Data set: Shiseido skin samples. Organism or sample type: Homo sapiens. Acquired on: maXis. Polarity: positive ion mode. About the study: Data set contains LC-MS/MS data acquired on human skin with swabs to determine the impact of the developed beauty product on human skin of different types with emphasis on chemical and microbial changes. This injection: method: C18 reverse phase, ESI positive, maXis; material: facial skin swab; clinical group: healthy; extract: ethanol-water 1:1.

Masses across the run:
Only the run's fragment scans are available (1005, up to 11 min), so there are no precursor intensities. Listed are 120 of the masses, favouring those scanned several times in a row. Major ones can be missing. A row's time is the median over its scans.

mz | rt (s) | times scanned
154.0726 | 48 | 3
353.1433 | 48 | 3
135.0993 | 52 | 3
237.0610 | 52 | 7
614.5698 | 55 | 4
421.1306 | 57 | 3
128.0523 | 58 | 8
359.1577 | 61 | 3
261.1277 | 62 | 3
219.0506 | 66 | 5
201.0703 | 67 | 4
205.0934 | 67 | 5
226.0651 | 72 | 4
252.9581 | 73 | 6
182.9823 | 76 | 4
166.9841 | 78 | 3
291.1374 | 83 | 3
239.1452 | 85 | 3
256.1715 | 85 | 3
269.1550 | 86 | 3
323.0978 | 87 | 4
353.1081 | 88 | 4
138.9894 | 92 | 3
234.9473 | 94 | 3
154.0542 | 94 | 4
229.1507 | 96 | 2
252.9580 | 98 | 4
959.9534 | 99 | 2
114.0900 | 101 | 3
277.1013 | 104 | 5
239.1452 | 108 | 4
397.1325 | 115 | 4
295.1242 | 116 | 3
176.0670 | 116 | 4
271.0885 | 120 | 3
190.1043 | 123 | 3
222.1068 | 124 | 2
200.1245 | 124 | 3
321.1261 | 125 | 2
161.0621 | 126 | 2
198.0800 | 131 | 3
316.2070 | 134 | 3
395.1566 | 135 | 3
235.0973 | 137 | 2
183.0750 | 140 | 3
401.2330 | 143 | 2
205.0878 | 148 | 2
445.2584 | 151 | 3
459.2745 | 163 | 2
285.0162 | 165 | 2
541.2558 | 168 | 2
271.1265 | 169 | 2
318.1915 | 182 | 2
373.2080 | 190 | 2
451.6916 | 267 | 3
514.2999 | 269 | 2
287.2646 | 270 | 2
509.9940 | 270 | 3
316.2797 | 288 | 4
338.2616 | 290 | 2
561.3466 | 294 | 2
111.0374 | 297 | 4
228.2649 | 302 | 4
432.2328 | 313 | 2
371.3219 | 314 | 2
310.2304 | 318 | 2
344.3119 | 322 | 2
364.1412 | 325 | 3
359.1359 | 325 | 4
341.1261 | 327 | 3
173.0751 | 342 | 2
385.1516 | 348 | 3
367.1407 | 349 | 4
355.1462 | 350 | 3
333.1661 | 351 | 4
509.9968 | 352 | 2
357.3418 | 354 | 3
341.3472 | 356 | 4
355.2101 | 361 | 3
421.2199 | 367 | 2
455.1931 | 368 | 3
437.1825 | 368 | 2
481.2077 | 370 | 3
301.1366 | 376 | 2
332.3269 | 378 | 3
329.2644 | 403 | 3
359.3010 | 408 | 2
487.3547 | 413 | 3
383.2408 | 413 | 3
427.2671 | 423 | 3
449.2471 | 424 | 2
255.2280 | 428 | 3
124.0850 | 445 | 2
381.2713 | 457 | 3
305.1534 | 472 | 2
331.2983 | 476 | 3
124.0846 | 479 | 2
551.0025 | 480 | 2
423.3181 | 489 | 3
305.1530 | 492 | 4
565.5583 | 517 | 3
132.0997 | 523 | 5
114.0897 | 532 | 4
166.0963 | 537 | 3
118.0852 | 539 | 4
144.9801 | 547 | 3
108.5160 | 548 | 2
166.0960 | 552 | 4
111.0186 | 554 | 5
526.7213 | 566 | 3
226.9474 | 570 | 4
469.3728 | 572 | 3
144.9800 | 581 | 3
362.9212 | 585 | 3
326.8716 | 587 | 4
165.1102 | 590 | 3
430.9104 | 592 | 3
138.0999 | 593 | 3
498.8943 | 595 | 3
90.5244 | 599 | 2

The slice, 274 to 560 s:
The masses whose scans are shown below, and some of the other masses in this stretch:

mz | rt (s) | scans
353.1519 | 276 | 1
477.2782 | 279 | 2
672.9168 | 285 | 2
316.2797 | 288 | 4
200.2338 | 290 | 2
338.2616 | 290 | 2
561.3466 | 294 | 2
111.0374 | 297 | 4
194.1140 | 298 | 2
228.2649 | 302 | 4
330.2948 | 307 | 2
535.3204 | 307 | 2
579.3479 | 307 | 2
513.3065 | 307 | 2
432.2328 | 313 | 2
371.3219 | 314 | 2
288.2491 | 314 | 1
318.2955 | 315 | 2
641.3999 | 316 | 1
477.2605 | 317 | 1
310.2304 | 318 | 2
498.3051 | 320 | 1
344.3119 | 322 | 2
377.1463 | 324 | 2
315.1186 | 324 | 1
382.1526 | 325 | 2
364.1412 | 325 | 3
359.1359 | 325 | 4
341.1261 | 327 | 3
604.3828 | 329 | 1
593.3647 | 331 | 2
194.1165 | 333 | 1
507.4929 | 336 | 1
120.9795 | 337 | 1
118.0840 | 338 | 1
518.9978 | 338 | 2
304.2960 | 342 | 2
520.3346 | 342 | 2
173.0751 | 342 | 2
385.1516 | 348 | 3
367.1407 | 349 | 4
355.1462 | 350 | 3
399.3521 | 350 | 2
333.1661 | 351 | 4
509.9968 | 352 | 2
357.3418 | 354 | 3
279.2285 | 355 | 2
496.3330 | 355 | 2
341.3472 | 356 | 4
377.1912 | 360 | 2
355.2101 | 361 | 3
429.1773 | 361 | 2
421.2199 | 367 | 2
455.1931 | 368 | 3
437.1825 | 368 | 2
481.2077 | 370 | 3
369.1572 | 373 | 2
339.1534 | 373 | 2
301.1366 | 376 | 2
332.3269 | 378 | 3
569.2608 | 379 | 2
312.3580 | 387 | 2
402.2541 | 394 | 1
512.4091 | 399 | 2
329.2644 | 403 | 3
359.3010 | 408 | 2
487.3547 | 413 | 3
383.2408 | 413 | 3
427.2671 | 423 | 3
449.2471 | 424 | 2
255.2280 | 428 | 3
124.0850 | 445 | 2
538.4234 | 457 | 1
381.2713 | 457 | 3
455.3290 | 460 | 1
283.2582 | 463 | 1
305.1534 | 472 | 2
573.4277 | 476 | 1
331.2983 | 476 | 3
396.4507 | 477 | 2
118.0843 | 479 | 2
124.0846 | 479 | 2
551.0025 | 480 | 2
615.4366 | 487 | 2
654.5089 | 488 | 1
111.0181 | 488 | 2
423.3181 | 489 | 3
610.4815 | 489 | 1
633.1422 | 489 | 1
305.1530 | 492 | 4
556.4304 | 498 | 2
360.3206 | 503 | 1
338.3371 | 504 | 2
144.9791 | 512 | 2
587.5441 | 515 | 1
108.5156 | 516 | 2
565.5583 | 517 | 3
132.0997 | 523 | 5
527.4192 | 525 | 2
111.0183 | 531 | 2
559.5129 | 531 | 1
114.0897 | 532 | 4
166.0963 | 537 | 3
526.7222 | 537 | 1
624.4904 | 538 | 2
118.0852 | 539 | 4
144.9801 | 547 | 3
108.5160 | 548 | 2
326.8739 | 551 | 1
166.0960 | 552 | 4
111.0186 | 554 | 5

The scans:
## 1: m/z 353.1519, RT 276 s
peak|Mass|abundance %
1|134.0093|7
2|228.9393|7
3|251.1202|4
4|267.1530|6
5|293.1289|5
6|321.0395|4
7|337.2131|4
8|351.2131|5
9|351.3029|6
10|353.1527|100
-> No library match. No confident formula. Losses from the precursor: C2H4O2 to 293.1289, C3H2O3 to 267.1530.

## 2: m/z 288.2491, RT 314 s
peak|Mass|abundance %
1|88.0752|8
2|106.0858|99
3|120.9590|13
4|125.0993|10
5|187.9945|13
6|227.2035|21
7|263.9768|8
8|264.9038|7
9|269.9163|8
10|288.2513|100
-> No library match. No confident formula. By mass alone: 88.0752 C4H10NO+.

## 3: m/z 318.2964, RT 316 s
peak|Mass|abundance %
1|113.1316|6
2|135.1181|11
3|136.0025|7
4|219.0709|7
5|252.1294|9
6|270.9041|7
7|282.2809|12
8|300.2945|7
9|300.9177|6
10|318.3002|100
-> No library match. No confident formula. By mass alone: 113.1316 C8H17+.

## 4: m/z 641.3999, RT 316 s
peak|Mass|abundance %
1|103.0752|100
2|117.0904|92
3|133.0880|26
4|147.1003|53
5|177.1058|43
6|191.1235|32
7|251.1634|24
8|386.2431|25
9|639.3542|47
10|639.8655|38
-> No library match. No confident formula.

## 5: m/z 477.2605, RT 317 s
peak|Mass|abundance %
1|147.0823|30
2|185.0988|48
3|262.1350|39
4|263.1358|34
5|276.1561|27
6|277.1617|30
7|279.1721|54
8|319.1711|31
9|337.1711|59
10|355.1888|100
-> Tentatively Dexamethasone valerate, CCCCC(=O)OC1(C(=O)CO)C(C)CC2C3CCC4=CC(=O)C=CC4(C)C3(F)C(O)CC21C or a related isomer (C27H37FO6, [M+H]+). This scan alone may not settle the call.
Peak formulas, by exact mass: 185.0988 C10H14FO2+ | 279.1721 C20H23O+ | 319.1711 C19H24FO3+
Possible structures for C27H37FO6 [M+H]+ (probability): Dexamethasone valerate, CCCCC(=O)OC1(C(=O)CO)C(C)CC2C3CCC4=CC(=O)C=CC4(C)C3(F)C(O)CC21C (0.42) | CCCCC(=O)OCC(=O)C1(O)C(C)CC2C3CCC4=CC(=O)C=CC4(C)C3(F)C(O)CC21C (0.05) | other (0.53)

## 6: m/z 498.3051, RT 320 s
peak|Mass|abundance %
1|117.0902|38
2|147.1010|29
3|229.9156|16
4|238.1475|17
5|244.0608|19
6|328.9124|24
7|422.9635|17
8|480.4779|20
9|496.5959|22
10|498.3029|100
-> Tentative composition C21H44N3O10+. This scan alone may not settle the call.

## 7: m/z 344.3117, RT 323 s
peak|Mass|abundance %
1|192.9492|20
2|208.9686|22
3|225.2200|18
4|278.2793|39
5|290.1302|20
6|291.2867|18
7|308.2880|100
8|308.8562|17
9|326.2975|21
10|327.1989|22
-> Tentative composition C20H42NO3+. This scan alone may not settle the call.

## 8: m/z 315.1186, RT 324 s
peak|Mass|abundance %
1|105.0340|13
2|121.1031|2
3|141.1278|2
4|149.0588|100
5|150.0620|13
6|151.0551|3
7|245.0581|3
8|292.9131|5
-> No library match. Tentative formulas, best first: C13H19N2O7+ 0.19.

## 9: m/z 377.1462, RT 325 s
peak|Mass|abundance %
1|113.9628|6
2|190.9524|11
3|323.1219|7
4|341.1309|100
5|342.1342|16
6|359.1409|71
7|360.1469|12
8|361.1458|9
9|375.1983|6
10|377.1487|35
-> Tentative composition C22H21N2O4+. This scan alone may not settle the call.
Peak formulas, by exact mass: 323.1219 C22H15N2O+ (loss of 3 H2O) | 341.1309 C22H17N2O2+ (loss of 2 H2O) | 359.1409 C22H19N2O3+ (loss of H2O) | 377.1487 C22H21N2O4+ (precursor)
Possible structures for C22H20N2O4 [M+H]+ (probability): 2,5-bis(4-methylanilino)terephthalic acid, Cc1ccc(Nc2cc(C(=O)O)c(Nc3ccc(C)cc3)cc2C(=O)O)cc1 (0.24) | 2,5-bis(2-methylanilino)terephthalic acid, Cc1ccccc1Nc1cc(C(=O)O)c(Nc2ccccc2C)cc1C(=O)O (0.06) | other (0.70)

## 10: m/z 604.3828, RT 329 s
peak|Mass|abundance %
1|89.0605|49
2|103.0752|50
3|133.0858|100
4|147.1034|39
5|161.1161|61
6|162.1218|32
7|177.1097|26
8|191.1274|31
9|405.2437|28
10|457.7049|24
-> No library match. No confident formula. By mass alone: 89.0605 C4H9O2+. Often a marker: 89.0605 (polyethylene glycol unit); isomers are possible.

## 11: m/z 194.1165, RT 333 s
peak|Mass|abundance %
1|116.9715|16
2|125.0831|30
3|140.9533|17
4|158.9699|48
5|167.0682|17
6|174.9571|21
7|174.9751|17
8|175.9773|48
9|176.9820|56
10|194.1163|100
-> Tentative composition C11H16NO2+. This scan alone may not settle the call. Much of the strong signal is not assigned to this ion.

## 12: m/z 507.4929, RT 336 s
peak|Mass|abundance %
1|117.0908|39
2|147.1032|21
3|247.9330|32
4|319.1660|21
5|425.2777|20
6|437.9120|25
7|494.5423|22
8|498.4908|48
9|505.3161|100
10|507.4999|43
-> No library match. No confident formula.

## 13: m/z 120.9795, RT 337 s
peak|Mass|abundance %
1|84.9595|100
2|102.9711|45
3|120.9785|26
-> Reads as calcium adduct ion (CaCH5O4+). This scan alone may not settle the call.

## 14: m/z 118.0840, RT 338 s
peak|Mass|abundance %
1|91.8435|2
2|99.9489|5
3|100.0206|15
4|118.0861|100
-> Tentative composition C5H12NO2+.

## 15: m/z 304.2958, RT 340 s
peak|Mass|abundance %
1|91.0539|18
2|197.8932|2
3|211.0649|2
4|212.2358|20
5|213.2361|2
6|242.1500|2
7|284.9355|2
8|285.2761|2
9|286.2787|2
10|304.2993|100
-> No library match. Tentative formulas, best first: C16H38N3O2+ 0.08.

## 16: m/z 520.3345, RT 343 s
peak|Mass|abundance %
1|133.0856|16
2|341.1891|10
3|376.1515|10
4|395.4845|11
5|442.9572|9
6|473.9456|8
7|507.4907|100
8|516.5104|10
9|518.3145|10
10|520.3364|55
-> Tentative composition C26H51NO7P+. This scan alone may not settle the call. Much of the strong signal is not assigned to this ion.

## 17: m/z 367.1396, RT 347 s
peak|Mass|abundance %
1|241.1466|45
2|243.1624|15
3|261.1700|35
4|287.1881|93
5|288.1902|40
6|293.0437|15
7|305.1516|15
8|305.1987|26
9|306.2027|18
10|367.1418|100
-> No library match. Tentative formulas, best first: C15H29O6P2+ 0.13.

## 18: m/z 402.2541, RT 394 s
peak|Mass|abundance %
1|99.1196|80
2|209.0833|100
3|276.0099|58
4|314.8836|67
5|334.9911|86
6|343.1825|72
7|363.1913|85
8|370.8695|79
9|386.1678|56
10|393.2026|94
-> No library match. No confident formula. Losses from the precursor: C3H9N to 343.1825.

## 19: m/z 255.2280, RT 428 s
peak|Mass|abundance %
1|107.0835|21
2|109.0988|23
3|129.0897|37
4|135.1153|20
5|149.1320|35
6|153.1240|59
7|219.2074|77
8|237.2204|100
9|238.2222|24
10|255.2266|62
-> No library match. No confident formula. Losses from the precursor: 2 H2O to 219.2074.

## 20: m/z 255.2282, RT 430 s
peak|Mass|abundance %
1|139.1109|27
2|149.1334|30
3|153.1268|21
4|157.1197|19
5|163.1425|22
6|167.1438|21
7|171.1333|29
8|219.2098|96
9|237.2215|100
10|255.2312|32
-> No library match. No confident formula.

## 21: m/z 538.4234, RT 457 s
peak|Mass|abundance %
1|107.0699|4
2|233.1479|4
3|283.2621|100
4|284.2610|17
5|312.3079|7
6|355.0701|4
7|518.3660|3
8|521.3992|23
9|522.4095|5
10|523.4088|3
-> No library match. Tentative formulas, best first: C30H56N3O5+ 0.38. Losses from the precursor: NH3 to 521.3992.

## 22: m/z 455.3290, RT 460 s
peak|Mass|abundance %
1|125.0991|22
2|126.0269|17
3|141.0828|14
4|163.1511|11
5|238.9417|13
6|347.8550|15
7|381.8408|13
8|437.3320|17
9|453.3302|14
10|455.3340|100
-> Tentative composition C24H48NaO6+. This ion alone may not settle the call. Much of the strong signal is not assigned to this ion.

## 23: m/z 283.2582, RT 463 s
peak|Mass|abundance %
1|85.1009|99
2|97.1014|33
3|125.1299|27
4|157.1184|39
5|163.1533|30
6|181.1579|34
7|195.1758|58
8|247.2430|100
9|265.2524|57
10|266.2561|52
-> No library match. No confident formula.

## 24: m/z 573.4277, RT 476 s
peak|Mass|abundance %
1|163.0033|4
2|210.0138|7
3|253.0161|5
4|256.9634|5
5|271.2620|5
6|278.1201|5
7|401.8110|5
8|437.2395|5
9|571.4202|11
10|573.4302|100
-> Tentative composition C30H62NaO8+. This ion alone may not settle the call.

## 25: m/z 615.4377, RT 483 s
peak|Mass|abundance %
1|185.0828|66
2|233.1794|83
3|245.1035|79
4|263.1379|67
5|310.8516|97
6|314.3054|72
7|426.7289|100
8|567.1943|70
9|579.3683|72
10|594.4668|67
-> Tentative composition C32H64NaO9+. This ion alone may not settle the call.

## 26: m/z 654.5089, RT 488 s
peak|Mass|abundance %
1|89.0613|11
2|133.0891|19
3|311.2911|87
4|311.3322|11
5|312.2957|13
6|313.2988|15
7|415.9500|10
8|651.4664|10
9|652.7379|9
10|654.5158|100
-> Tentative composition C34H72NO10+. This scan alone may not settle the call.
Peak formulas, by exact mass: 311.2911 C20H39O2+ | 311.3322 C21H43O+ | 654.5158 C34H72NO10+ (precursor)

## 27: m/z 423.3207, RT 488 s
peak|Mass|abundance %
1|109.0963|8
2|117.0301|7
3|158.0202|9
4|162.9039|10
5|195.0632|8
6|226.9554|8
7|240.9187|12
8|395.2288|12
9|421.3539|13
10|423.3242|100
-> Tentative composition C27H44NaO2+. This ion alone may not settle the call.

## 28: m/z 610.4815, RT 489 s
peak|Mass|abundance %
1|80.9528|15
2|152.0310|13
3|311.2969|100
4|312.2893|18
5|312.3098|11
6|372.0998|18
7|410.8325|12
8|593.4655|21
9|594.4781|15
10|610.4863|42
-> Tentative composition C32H68NO9+. This ion alone may not settle the call.
Peak formulas, by exact mass: 311.2969 C20H39O2+ | 312.2893 C19H38NO2+ | 593.4655 C32H65O9+ (loss of NH3) | 610.4863 C32H68NO9+ (precursor)

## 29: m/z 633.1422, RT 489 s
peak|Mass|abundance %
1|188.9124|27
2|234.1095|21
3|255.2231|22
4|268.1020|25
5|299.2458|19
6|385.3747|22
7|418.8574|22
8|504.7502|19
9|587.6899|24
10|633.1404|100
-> Tentative composition C27H30NaO16+. This scan alone may not settle the call. Much of the strong signal is not assigned to this ion.

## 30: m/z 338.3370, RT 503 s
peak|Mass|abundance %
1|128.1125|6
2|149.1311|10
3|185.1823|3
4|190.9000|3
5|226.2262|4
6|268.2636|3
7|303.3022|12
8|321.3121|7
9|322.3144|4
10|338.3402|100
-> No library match. No confident formula. Losses from the precursor: NH3 to 321.3121, H2O + NH3 to 303.3022.

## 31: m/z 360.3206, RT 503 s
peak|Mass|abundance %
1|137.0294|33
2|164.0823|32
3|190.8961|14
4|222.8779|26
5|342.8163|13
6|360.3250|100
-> Tentative composition C22H43NNaO+. This ion alone may not settle the call.

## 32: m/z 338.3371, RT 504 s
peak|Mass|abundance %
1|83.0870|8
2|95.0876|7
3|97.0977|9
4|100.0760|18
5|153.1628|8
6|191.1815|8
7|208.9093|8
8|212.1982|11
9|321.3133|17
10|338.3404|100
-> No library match. No confident formula. Losses from the precursor: NH3 to 321.3133. By mass alone: 153.1628 C11H21+, 83.0870 C6H11+.

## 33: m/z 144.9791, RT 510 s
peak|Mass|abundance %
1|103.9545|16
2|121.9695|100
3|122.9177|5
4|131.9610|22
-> Likely inorganic or metal-containing ion.

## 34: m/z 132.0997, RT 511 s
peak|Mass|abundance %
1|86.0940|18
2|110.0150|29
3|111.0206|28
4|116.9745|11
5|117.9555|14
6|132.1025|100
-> Tentative composition C6H14NO2+.

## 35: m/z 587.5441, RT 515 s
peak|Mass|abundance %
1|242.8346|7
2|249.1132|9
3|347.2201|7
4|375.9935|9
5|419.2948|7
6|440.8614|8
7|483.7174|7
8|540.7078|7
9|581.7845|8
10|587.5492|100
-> Tentative composition C36H72N2NaO2+. This ion alone may not settle the call.

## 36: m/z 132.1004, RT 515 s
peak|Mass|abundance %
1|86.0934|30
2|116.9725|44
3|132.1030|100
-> The ion is C6H14NO2+. This scan alone may not settle the call.

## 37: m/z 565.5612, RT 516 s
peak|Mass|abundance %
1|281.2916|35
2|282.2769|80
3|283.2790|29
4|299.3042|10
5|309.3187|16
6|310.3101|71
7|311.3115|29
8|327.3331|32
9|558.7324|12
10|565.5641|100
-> Likely N-[2-(hexadecanoylamino)ethyl]octadecanamide, CCCCCCCCCCCCCCCCCC(=O)NCCNC(=O)CCCCCCCCCCCCCCC or a close isomer (C36H72N2O2, [M+H]+). Class: Fatty Acyls. This scan alone may not settle the call.
Peak formulas, by exact mass: 282.2769 C18H36NO+ | 299.3042 C18H39N2O+ | 309.3187 C21H41O+ | 310.3101 C20H40NO+ | 565.5641 C36H73N2O2+ (precursor)

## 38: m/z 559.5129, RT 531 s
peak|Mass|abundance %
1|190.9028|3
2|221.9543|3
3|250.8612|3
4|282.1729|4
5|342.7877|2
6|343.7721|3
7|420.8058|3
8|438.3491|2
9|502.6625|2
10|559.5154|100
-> The ion is C34H68N2NaO2+. This ion alone may not settle the call.

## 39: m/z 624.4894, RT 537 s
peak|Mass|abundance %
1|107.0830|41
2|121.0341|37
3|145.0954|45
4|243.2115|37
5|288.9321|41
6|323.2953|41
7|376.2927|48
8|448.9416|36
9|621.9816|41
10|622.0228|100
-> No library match. No confident formula. By mass alone: 145.0954 C6H13N2O2+.

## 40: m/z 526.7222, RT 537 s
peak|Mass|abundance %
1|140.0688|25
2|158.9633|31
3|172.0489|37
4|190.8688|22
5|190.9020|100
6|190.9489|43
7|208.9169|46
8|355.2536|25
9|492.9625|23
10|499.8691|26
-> Likely inorganic or metal-containing ion. This scan alone may not settle the call.

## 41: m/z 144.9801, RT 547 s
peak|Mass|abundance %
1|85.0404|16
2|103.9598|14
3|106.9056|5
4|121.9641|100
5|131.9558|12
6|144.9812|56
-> Tentative composition C2H7ClO3P+. This scan alone may not settle the call. Much of the strong signal is not assigned to this ion.

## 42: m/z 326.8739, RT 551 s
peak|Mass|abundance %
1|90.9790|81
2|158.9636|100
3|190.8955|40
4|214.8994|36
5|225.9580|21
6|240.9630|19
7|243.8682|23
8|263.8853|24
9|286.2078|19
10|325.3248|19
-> Likely inorganic or metal-containing ion. This scan alone may not settle the call.

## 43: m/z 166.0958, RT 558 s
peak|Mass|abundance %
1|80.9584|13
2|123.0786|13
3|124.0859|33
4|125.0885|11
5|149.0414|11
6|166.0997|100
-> Ion C8H12N3O+, likely [M+H]+ of C8H11N3O; structure open. This scan alone may not settle the call.
Peak formulas, by exact mass: 124.0859 C6H10N3+ (loss of C2H2O)
Possible structures for C8H11N3O [M+H]+ (probability): N-(2,5-dimethylpyrimidin-4-yl)acetamide, CC(=O)Nc1nc(C)ncc1C (in silico) (0.07) | CC(=O)Nc1cnc(C)nc1C (in silico) (0.03) | CC(=O)Nc1nc(C)cnc1C (in silico) (0.03) | other (0.87)

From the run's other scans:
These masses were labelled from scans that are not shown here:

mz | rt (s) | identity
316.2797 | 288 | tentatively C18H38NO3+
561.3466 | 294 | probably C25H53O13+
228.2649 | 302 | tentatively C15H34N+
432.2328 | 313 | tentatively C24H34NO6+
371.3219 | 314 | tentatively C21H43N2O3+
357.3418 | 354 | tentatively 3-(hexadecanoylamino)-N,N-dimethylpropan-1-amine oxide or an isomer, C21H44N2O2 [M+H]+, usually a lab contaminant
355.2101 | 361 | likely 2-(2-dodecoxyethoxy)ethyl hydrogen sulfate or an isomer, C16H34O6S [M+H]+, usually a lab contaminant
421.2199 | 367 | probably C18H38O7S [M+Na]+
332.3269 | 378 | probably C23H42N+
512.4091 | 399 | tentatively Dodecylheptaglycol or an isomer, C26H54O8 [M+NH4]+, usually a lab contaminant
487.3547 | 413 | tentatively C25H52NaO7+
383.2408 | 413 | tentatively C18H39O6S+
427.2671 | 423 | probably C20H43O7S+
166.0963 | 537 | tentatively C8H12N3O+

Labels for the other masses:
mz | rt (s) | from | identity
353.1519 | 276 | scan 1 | unknown
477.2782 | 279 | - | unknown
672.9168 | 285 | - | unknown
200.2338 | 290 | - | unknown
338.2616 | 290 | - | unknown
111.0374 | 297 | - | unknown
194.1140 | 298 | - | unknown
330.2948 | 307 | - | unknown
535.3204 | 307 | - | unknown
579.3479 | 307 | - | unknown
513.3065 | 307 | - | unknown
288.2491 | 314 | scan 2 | unknown
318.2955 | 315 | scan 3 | unknown
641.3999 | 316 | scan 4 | unknown
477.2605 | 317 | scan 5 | tentatively Dexamethasone valerate or an isomer, C27H37FO6 [M+H]+
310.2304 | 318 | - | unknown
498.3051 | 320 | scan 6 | tentatively C21H44N3O10+
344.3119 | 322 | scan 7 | tentatively C20H42NO3+
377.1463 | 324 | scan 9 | tentatively C22H21N2O4+
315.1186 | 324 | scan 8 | unknown
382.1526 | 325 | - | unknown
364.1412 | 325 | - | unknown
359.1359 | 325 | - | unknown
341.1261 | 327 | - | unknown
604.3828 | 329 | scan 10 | unknown
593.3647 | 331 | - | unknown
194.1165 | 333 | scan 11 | tentatively C11H16NO2+ (the spectrum may be mixed)
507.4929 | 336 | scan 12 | unknown
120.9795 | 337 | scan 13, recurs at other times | probably a calcium adduct ion (perhaps background, or a peak's tail)
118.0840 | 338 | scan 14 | tentatively C5H12NO2+
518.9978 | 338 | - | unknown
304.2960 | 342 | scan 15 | unknown
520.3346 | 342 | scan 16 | tentatively C26H51NO7P+ (the spectrum may be mixed)
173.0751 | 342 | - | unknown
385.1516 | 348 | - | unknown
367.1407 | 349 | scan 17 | unknown
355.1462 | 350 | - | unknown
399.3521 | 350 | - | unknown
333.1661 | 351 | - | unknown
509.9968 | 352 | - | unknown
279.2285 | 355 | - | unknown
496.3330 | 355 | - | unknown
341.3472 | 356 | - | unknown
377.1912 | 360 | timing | probably [M+Na]+ of the molecule that gives 355.2101 (likely 2-(2-dodecoxyethoxy)ethyl hydrogen sulfate or an isomer), usually a lab contaminant
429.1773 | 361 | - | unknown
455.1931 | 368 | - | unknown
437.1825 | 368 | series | probably an ethoxylated polymer, in a series with steps of C2H4O
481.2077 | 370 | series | probably an ethoxylated polymer, in a series with steps of C2H4O
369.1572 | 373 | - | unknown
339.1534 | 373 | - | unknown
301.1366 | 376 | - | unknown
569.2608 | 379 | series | probably an ethoxylated polymer, in a series with steps of C2H4O
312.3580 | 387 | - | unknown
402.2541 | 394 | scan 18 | unknown
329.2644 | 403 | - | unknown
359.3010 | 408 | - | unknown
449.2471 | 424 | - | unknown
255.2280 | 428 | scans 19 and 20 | unknown
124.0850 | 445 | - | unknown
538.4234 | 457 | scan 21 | unknown
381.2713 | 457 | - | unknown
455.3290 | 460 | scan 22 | tentatively C24H48NaO6+ (the spectrum may be mixed)
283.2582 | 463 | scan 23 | unknown
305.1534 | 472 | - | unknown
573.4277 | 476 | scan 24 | tentatively C30H62NaO8+
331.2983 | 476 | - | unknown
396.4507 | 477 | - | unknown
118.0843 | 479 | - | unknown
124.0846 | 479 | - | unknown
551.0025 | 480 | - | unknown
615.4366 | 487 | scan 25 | tentatively C32H64NaO9+
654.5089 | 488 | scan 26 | tentatively C34H72NO10+
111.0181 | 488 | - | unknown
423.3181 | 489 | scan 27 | tentatively C27H44NaO2+
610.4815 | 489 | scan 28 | tentatively C32H68NO9+
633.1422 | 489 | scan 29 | tentatively C27H30NaO16+ (the spectrum may be mixed)
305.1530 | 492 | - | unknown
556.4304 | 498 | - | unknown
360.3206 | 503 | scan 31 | tentatively C22H43NNaO+
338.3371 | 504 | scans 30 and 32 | unknown
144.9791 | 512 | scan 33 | probably an inorganic or metal-containing ion
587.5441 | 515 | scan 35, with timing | probably [M+Na]+ of the molecule that gives 565.5583 (likely N-[2-(hexadecanoylamino)ethyl]octadecanamide or an isomer), usually a lab contaminant
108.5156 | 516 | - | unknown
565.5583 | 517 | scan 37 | likely N-[2-(hexadecanoylamino)ethyl]octadecanamide or an isomer, C36H72N2O2 [M+H]+, usually a lab contaminant
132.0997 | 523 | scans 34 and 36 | tentatively C6H14NO2+
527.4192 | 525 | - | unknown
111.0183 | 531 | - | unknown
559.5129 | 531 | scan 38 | probably C34H68N2NaO2+
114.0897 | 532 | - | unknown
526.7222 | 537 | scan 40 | probably an inorganic or metal-containing ion
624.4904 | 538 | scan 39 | unknown
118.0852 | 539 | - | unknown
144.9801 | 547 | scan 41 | tentatively C2H7ClO3P+ (the spectrum may be mixed)
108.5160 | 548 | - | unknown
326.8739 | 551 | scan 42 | probably an inorganic or metal-containing ion
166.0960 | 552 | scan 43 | probably C8H11N3O [M+H]+
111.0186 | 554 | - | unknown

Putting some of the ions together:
- At 361 s, 2 masses probably come from one molecule, likely 2-(2-dodecoxyethoxy)ethyl hydrogen sulfate or an isomer (C16H34O6S), usually a lab contaminant: 355.2101 [M+H]+ and 377.1912 [M+Na]+.
- At 517 s, 2 masses probably come from one molecule, likely N-[2-(hexadecanoylamino)ethyl]octadecanamide or an isomer (C36H72N2O2), usually a lab contaminant: 565.5583 [M+H]+ and 587.5441 [M+Na]+.